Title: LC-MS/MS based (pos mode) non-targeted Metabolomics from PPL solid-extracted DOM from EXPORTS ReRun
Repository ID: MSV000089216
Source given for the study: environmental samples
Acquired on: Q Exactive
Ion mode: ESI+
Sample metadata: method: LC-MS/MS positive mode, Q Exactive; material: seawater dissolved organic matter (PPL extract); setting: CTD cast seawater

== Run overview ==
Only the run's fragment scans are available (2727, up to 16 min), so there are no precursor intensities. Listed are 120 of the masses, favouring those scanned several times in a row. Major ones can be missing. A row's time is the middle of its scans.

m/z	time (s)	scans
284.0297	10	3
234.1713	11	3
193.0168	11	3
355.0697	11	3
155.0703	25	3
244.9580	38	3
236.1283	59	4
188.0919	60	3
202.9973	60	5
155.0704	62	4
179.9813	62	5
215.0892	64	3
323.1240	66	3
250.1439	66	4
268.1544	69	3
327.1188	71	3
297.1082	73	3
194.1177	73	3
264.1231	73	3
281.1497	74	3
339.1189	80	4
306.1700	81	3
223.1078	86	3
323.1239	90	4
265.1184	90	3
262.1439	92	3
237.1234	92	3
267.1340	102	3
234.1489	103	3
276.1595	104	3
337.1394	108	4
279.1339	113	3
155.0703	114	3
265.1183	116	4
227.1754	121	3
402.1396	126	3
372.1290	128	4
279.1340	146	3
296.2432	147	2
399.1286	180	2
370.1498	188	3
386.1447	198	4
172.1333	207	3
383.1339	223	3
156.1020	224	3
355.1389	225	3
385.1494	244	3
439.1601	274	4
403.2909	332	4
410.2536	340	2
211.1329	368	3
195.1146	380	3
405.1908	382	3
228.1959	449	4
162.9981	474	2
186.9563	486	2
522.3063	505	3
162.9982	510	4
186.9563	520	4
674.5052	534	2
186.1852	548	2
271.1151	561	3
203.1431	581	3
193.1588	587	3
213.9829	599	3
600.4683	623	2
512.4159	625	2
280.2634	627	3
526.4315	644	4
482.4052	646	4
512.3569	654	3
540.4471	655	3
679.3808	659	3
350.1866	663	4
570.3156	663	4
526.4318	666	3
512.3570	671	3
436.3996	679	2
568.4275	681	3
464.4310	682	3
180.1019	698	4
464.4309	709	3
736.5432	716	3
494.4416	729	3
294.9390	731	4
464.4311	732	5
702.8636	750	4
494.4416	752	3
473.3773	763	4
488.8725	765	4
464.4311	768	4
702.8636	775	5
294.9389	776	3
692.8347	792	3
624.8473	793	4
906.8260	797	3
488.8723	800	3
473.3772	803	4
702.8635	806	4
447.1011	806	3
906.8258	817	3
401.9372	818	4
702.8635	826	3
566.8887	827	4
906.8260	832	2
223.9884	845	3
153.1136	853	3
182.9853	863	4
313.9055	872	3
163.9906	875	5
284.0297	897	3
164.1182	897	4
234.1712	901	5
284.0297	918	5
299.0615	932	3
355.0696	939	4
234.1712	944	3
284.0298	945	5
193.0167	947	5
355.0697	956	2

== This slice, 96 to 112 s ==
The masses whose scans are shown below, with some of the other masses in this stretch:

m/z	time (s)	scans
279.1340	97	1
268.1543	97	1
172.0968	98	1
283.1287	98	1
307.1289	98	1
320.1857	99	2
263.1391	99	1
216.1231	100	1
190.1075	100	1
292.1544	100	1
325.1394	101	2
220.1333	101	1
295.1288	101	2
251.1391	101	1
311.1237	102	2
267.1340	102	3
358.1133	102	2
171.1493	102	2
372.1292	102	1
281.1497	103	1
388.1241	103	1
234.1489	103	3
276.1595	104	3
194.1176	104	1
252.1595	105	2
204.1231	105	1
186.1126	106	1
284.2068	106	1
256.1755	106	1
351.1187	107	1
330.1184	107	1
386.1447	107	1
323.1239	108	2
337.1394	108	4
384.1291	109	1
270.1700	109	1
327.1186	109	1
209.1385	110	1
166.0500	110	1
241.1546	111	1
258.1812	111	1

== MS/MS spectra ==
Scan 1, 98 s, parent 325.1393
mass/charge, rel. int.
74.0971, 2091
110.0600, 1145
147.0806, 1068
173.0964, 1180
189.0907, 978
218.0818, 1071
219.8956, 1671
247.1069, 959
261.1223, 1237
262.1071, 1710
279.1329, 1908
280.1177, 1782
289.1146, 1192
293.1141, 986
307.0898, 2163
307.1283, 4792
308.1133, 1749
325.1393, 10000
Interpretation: Best ion formula, uncertain: C15H21N2O6+. Estimated probability 0.66.
Peaks:
  325.1393 C15H21N2O6+ precursor
  308.1133 C15H18NO6+ (loss of NH3)
  293.1141 C14H17N2O5+ (loss of CH4O)
  218.0818 C12H12NO3+
  189.0907 C12H13O2+
  173.0964 C12H13O+
  147.0806 C10H11O+
  110.0600 C6H8NO+
  74.0971 C4H12N+

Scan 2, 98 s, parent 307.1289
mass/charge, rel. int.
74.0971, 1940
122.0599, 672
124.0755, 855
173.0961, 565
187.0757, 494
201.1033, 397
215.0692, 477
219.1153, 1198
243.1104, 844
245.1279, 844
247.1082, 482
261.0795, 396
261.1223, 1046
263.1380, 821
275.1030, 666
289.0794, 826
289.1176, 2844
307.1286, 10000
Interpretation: Best ion formula, uncertain: C15H19N2O5+. Estimated probability 0.80.
Peaks:
  307.1286 C15H19N2O5+ precursor
  275.1030 C14H15N2O4+ (loss of CH4O)
  247.1082 C13H15N2O3+ (loss of C2H4O2)
  243.1104 C11H17NO5+•
  201.1033 C12H13N2O+
  187.0757 C12H11O2+
  173.0961 C12H13O+
  124.0755 C7H10NO+
  122.0599 C7H8NO+
  74.0971 C4H12N+

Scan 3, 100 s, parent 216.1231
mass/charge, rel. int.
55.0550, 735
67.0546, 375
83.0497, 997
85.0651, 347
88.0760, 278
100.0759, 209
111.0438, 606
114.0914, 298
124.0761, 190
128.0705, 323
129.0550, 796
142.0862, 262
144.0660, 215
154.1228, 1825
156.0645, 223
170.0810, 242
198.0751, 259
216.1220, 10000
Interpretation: Neutral losses: C2H6O to 170.0810. Small ions: 154.1228 C9H16NO+, 144.0660 C6H10NO3+, 129.0550 C6H9O3+, 128.0705 C6H10NO2+, 124.0761 C7H10NO+, 114.0914 C6H12NO+, 100.0759 C5H10NO+, 88.0760 C4H10NO+, 85.0651 C5H9O+, 83.0497 C5H7O+, 67.0546 C5H7+. Formula candidates: C10H18NO4+ 0.42.

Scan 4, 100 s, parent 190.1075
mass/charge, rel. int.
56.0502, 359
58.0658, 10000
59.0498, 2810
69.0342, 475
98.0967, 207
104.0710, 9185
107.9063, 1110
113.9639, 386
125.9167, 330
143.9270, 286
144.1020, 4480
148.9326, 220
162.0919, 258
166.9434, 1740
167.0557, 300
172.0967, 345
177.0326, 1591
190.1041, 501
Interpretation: The ion is C8H16NO4+. Estimated probability 1.00. Class: Carboxylic acids and derivatives.
Peaks:
  144.1020 C7H14NO2+ (loss of CH2O2)
  104.0710 C4H10NO2+ (loss of C4H6O2)
  69.0342 C4H5O+
  59.0498 C3H7O+
  58.0658 C3H8N+

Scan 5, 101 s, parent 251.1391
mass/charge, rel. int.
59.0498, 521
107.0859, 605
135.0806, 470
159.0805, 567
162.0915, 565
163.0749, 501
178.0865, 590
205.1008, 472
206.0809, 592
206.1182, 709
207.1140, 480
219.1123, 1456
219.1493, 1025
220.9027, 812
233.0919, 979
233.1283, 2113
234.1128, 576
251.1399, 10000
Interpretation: Ion C13H19N2O3+, likely [M+H]+ of C13H18N2O3; structure open. Estimated probability 0.77.
Structure candidates for C13H18N2O3 [M+H]+, most likely first:
  Heptabarb, CCC1(C2=CCCCCC2)C(=O)NC(=O)NC1=O: 0.10
  Cladosin C (major tautomer), CC(C)=C1NC(=O)C(C(=N)C=CCC(C)O)=C1O: 0.03
  not listed: 0.87
Peaks:
  251.1399 C13H19N2O3+ precursor
  234.1128 C13H16NO3+ (loss of NH3)
  233.1283 C13H17N2O2+ (loss of H2O)
  207.1140 C11H15N2O2+ (loss of C2H4O)
  206.1182 C12H16NO2+ (loss of CH3NO)
  206.0809 C11H12NO3+ (loss of C2H7N)
  178.0865 C10H12NO2+ (loss of C3H7NO)
  163.0749 C10H11O2+ (loss of C3H8N2O)
  162.0915 C10H12NO+ (loss of C3H7NO2)
  159.0805 C11H11O+ (loss of C2H8N2O2)
  135.0806 C9H11O+
  107.0859 C8H11+
  59.0498 C3H7O+

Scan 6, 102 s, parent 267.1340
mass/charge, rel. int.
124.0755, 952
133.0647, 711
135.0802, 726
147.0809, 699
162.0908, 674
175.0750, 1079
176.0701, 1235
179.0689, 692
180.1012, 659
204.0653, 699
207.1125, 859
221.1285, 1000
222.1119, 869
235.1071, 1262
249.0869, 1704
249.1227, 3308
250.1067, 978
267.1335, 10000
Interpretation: The ion is C13H19N2O4+. A better scan would help confirm this. Estimated probability 0.91.
Peaks:
  267.1335 C13H19N2O4+ precursor
  221.1285 C12H17N2O2+ (loss of CH2O2)
  207.1125 C11H15N2O2+ (loss of C2H4O2)
  204.0653 C11H10NO3+
  175.0750 C11H11O2+ (loss of C2H8N2O2)
  147.0809 C10H11O+
  135.0802 C9H11O+
  133.0647 C9H9O+
  124.0755 C7H10NO+

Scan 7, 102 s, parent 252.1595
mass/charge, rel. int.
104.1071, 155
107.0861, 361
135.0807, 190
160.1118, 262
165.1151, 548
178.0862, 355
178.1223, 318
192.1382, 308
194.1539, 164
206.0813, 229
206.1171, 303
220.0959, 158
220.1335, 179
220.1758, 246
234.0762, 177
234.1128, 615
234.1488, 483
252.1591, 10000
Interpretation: The ion is C14H22NO3+. Estimated probability 0.99.
Peaks:
  252.1591 C14H22NO3+ precursor
  234.1488 C14H20NO2+ (loss of H2O)
  220.1335 C13H18NO2+ (loss of CH4O)
  194.1539 C12H20NO+ (loss of C2H2O2)
  192.1382 C12H18NO+ (loss of C2H4O2)
  178.1223 C11H16NO+ (loss of C3H6O2)
  178.0862 C10H12NO2+ (loss of C4H10O)
  165.1151 C10H15NO+•
  160.1118 C11H14N+ (loss of C3H8O3)
  135.0807 C9H11O+
  107.0861 C8H11+
  104.1071 C5H14NO+

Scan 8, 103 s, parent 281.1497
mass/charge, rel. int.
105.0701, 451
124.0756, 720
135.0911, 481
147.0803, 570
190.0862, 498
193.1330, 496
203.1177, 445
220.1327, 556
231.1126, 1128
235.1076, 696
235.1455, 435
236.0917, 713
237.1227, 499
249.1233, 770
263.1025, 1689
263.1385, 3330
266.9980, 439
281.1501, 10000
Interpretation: Best ion formula, uncertain: C14H21N2O4+. Estimated probability 0.57.
Peaks:
  281.1501 C14H21N2O4+ precursor
  249.1233 C13H17N2O3+ (loss of CH4O)
  236.0917 C12H14NO4+ (loss of C2H7N)
  235.1455 C13H19N2O2+ (loss of CH2O2)
  235.1076 C12H15N2O3+ (loss of C2H6O)
  231.1126 C13H15N2O2+
  203.1177 C12H15N2O+ (loss of C2H6O3)
  190.0862 C11H12NO2+ (loss of C3H9NO2)
  147.0803 C10H11O+
  135.0911 C8H11N2+
  124.0756 C7H10NO+
  105.0701 C8H9+

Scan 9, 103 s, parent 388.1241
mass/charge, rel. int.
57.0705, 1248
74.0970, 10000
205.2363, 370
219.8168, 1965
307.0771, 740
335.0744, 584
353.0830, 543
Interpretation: Best ion formula, uncertain: C16H22NO10+. Another ion of the same compound would help confirm this. Estimated probability 0.81.
Peaks:
  74.0970 C4H12N+
  57.0705 C4H9+

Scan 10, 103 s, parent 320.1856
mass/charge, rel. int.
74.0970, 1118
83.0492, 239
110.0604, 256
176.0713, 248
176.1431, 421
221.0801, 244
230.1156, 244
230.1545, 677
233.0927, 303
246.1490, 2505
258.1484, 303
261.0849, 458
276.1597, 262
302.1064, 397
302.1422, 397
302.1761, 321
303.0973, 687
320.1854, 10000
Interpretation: The ion is C18H26NO4+. Estimated probability 0.96.
Peaks:
  320.1854 C18H26NO4+ precursor
  302.1761 C18H24NO3+ (loss of H2O)
  276.1597 C16H22NO3+ (loss of C2H4O)
  246.1490 C15H20NO2+ (loss of C3H6O2)
  230.1545 C15H20NO+ (loss of C3H6O3)
  176.1431 C12H18N+
  176.0713 C10H10NO2+
  110.0604 C6H8NO+
  83.0492 C5H7O+
  74.0970 C4H12N+

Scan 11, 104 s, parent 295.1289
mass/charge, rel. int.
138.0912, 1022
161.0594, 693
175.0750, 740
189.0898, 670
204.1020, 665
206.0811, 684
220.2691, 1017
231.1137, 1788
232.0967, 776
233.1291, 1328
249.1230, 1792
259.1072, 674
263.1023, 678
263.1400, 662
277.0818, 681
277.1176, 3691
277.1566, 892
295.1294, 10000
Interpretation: The ion is C14H19N2O5+. Estimated probability 0.99.
Peaks:
  295.1294 C14H19N2O5+ precursor
  233.1291 C13H17N2O2+ (loss of CH2O3)
  232.0967 C13H14NO3+ (loss of CH5NO2)
  231.1137 C13H15N2O2+ (loss of CH2O2 + H2O)
  206.0811 C11H12NO3+ (loss of C3H7NO2)
  204.1020 C12H14NO2+ (loss of C2H5NO3)
  175.0750 C11H11O2+
  161.0594 C10H9O2+
  138.0912 C8H12NO+

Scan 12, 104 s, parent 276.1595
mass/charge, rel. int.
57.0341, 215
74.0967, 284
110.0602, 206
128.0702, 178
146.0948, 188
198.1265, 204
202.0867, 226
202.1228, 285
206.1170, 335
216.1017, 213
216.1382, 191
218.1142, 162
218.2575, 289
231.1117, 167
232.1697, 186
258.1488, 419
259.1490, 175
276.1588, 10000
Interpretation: The ion is C16H22NO3+. Estimated probability 0.94.
Peaks:
  276.1588 C16H22NO3+ precursor
  258.1488 C16H20NO2+ (loss of H2O)
  232.1697 C15H22NO+ (loss of CO2)
  216.1382 C14H18NO+ (loss of C2H4O2)
  216.1017 C13H14NO2+ (loss of C3H8O)
  202.1228 C13H16NO+ (loss of C3H6O2)
  202.0867 C12H12NO2+ (loss of C4H10O)
  128.0702 C6H10NO2+
  110.0602 C6H8NO+
  74.0967 C4H12N+
  57.0341 C3H5O+

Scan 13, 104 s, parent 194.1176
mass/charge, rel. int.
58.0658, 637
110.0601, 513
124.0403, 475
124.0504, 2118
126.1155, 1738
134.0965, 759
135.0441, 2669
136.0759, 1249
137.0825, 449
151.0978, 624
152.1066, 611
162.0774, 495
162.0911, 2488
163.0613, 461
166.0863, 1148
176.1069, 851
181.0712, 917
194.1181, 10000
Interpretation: The ion is C11H16NO2+. Estimated probability 0.99.
Peaks:
  194.1181 C11H16NO2+ precursor
  176.1069 C11H14NO+ (loss of H2O)
  166.0863 C9H12NO2+ (loss of C2H4)
  162.0911 C10H12NO+ (loss of CH4O)
  152.1066 C9H14NO+ (loss of C2H2O)
  136.0759 C8H10NO+ (loss of C3H6O)
  135.0441 C8H7O2+ (loss of C3H9N)
  134.0965 C9H12N+ (loss of C2H4O2)
  124.0403 C6H6NO2+ (loss of C5H10)
  110.0601 C6H8NO+ (loss of C5H8O)
  58.0658 C3H8N+

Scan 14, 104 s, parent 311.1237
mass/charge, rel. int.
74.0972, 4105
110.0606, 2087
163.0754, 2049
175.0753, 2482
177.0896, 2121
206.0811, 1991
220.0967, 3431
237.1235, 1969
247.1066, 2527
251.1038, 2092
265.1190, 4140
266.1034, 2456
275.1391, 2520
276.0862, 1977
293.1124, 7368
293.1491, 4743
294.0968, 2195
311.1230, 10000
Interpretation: Best ion formula, uncertain: C14H19N2O6+. Estimated probability 0.78.
Peaks:
  311.1230 C14H19N2O6+ precursor
  266.1034 C13H16NO5+ (loss of CH3NO)
  265.1190 C13H17N2O4+ (loss of CH2O2)
  251.1038 C12H15N2O4+ (loss of C2H4O2)
  237.1235 C12H17N2O3+ (loss of C2H2O3)
  220.0967 C12H14NO3+ (loss of C2H5NO3)
  206.0811 C11H12NO3+
  175.0753 C11H11O2+
  163.0754 C10H11O2+
  110.0606 C6H8NO+
  74.0972 C4H12N+

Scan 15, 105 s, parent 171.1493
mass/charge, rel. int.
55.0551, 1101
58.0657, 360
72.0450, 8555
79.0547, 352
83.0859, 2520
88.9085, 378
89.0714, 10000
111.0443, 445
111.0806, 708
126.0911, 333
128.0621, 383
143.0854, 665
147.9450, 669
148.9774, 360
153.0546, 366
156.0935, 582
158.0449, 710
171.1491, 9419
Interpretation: Ion C9H19N2O+, likely [M+H]+ of C9H18N2O; structure open. Estimated probability 0.87.
Structure candidates for C9H18N2O [M+H]+, most likely first:
  3-Cyclohexyl-1,1-dimethylurea, CN(C)C(=O)NC1CCCCC1: 0.14
  not listed: 0.86
Peaks:
  171.1491 C9H19N2O+ precursor
  111.0806 C7H11O+ (loss of C2H8N2)
  89.0714 C3H9N2O+ (loss of C6H10)
  83.0859 C6H11+ (loss of C3H8N2O)
  72.0450 C3H6NO+ (loss of C6H13N)
  55.0551 C4H7+

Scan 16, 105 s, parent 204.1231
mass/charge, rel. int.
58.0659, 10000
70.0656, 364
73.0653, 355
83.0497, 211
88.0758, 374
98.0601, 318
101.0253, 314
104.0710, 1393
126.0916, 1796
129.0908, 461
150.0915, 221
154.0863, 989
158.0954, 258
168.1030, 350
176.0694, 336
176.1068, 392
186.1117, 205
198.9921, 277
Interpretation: The ion is C9H18NO4+. Estimated probability 1.00. Class: Carboxylic acids and derivatives.
Peaks:
  154.0863 C8H12NO2+
  129.0908 C7H13O2+ (loss of C2H5NO2)
  126.0916 C7H12NO+ (loss of C2H6O3)
  104.0710 C4H10NO2+
  58.0659 C3H8N+

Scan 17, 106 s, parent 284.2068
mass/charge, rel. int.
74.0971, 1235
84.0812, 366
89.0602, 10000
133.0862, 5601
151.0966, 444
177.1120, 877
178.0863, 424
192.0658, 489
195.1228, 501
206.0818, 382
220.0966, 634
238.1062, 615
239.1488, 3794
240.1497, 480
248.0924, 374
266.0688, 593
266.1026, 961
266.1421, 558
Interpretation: Ion C12H30NO6+, likely [M+NH4]+ of C12H26O6; structure open. Estimated probability 0.82.
Peaks:
  239.1488 C10H23O6+ (loss of C2H7N)
  195.1228 C8H19O5+ (loss of C4H11NO)
  151.0966 C6H15O4+
  133.0862 C6H13O3+
  89.0602 C4H9O2+

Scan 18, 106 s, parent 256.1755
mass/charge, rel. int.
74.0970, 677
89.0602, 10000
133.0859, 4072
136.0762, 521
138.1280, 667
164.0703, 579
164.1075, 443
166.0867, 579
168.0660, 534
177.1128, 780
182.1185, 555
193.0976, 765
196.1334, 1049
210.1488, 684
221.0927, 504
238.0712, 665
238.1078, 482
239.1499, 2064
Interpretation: Tentatively pentaethylene glycol, OCCOCCOCCOCCOCCO (C10H22O6, [M+NH4]+). Estimated probability 0.57. Class: Organooxygen compounds.
Structure candidates for C10H22O6 [M+NH4]+, most likely first:
  pentaethylene glycol, OCCOCCOCCOCCOCCO: 0.57
  not listed: 0.43
Peaks:
  239.1499 C10H23O6+ (loss of NH3)
  177.1128 C8H17O4+
  133.0859 C6H13O3+
  89.0602 C4H9O2+

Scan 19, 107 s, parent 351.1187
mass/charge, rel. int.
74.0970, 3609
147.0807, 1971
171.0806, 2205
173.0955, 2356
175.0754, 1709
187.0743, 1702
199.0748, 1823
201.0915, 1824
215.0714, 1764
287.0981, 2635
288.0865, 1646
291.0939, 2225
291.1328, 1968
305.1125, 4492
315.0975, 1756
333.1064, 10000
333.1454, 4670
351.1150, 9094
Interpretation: Neutral losses: 2 H2O to 315.0975. Small ions: 171.0806 C12H11O+, 74.0970 C4H12N+.

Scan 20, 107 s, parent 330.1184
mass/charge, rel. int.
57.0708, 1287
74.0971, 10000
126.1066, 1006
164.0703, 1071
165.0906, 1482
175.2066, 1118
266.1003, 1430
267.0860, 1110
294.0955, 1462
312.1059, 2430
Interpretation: The ion is C14H20NO8+. Another ion of the same compound would help confirm this. Estimated probability 0.97.
Peaks:
  165.0906 C10H13O2+
  164.0703 C9H10NO2+
  74.0971 C4H12N+
  57.0708 C4H9+

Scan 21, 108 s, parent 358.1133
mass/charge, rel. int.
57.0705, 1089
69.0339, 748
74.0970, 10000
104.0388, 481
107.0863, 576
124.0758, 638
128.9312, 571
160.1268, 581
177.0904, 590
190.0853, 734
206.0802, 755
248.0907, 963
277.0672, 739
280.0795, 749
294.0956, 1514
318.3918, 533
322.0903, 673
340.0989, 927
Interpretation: Best ion formula, uncertain: C15H20NO9+. A better scan would help confirm this. Estimated probability 0.80.
Peaks:
  124.0758 C7H10NO+
  107.0863 C8H11+
  74.0970 C4H12N+
  69.0339 C4H5O+
  57.0705 C4H9+

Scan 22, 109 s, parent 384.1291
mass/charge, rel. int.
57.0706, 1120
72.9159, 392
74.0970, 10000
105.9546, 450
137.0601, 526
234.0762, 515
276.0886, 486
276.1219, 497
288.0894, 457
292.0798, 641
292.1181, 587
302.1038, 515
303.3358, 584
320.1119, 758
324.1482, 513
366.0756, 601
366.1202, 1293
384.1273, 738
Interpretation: Best ion formula, uncertain: C17H22NO9+. A better scan would help confirm this. Estimated probability 0.85.
Peaks:
  384.1273 C17H22NO9+ precursor
  366.1202 C17H20NO8+ (loss of H2O)
  302.1038 C16H16NO5+
  292.1181 C15H18NO5+ (loss of C2H4O4)
  234.0762 C12H12NO4+
  137.0601 C8H9O2+
  74.0970 C4H12N+
  57.0706 C4H9+

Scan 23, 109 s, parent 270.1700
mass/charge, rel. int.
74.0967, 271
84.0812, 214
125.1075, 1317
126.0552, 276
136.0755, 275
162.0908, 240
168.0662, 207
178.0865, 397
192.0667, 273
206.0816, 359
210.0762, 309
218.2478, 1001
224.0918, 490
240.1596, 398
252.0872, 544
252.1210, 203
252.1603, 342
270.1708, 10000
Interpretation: Best ion formula, uncertain: C14H24NO4+. A better scan would help confirm this.

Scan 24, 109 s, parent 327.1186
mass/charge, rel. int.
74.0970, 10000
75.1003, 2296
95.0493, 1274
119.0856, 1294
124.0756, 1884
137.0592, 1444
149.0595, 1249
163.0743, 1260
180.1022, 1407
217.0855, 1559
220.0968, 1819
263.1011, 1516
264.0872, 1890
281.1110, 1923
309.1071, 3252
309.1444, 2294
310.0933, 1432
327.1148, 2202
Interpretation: Best ion formula, uncertain: C14H19N2O7+. Another ion of the same compound would help confirm this. Estimated probability 0.81.
Peaks:
  310.0933 C14H16NO7+ (loss of NH3)
  264.0872 C13H14NO5+ (loss of CH5NO2)
  220.0968 C12H14NO3+
  180.1022 C10H14NO2+
  149.0595 C9H9O2+
  137.0592 C8H9O2+
  124.0756 C7H10NO+
  119.0856 C9H11+
  95.0493 C6H7O+
  74.0970 C4H12N+

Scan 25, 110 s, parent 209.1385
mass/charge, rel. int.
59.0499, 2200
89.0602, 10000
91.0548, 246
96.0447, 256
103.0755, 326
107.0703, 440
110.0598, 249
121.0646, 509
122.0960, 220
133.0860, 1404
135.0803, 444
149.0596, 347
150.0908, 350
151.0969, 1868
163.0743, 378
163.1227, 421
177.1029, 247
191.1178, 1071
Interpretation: Ion C9H21O5+, likely [M+H]+ of C9H20O5; structure open. Estimated probability 0.98. Class: Organooxygen compounds.
Structure candidates for C9H20O5 [M+H]+, most likely first:
  2-[2-[2-(2-hydroxyethoxy)ethoxy]ethoxy]propan-1-ol, CC(CO)OCCOCCOCCO (in silico): 0.05
  1-[2-[2-(2-hydroxyethoxy)ethoxy]ethoxy]propan-1-ol, CCC(O)OCCOCCOCCO: 0.05
  3-[2-[2-(2-hydroxyethoxy)ethoxy]ethoxy]propan-1-ol, OCCCOCCOCCOCCO (in silico): 0.03
  not listed: 0.87
Peaks:
  151.0969 C6H15O4+ (loss of C3H6O)
  133.0860 C6H13O3+ (loss of C3H8O2)
  121.0646 C8H9O+
  107.0703 C4H11O3+
  89.0602 C4H9O2+
  59.0499 C3H7O+

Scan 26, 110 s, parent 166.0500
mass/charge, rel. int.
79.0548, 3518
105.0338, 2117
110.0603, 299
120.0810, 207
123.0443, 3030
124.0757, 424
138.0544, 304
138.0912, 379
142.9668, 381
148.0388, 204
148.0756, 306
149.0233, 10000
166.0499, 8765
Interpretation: The ion is C8H8NO3+. Estimated probability 1.00. Class: Benzene and substituted derivatives.
Peaks:
  166.0499 C8H8NO3+ precursor
  149.0233 C8H5O3+ (loss of NH3)
  123.0443 C7H7O2+ (loss of HNCO)
  105.0338 C7H5O+ (loss of CH3NO2)
  79.0548 C6H7+ (loss of C2HNO3)

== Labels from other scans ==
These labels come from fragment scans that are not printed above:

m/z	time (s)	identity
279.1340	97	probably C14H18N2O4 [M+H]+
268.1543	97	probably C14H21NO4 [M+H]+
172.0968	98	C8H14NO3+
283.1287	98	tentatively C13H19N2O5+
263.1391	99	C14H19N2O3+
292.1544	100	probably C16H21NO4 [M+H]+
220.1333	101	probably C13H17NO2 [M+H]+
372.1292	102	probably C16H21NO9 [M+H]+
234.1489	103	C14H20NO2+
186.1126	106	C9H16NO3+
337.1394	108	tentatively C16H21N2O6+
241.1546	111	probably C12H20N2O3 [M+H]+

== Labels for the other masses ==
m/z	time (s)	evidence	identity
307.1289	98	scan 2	tentatively C15H19N2O5+
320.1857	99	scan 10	C18H26NO4+
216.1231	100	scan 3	unknown
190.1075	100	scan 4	C8H16NO4+
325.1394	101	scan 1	tentatively C15H21N2O6+
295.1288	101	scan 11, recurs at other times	C14H19N2O5+ (perhaps background, or a peak's tail)
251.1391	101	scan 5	probably C13H18N2O3 [M+H]+
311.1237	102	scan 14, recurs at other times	tentatively C14H19N2O6+ (perhaps background, or a peak's tail)
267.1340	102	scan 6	probably C13H19N2O4+
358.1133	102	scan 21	tentatively C15H20NO9+
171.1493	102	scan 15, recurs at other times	probably C9H18N2O [M+H]+ (perhaps background, or a peak's tail)
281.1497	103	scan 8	tentatively C14H21N2O4+
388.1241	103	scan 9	tentatively C16H22NO10+
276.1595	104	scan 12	C16H22NO3+
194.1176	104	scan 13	C11H16NO2+
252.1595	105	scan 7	C14H22NO3+
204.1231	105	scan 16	C9H18NO4+
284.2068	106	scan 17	probably C12H26O6 [M+NH4]+, in a PEG-type series, so probably a contaminant
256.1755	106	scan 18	tentatively pentaethylene glycol, C10H22O6 [M+NH4]+, usually a lab contaminant
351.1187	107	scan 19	unknown
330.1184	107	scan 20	probably C14H20NO8+
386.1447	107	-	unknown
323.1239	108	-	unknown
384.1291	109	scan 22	tentatively C17H22NO9+
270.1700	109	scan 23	tentatively C14H24NO4+
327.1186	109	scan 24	tentatively C14H19N2O7+
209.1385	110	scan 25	probably C9H20O5 [M+H]+
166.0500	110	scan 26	C8H8NO3+
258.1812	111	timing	probably [M+NH4]+ of the molecule that gives 241.1546 (C12H20N2O3)

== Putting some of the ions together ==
- At 111 s, 2 masses probably come from one molecule, C12H20N2O3: 241.1546 [M+H]+ and 258.1812 [M+NH4]+.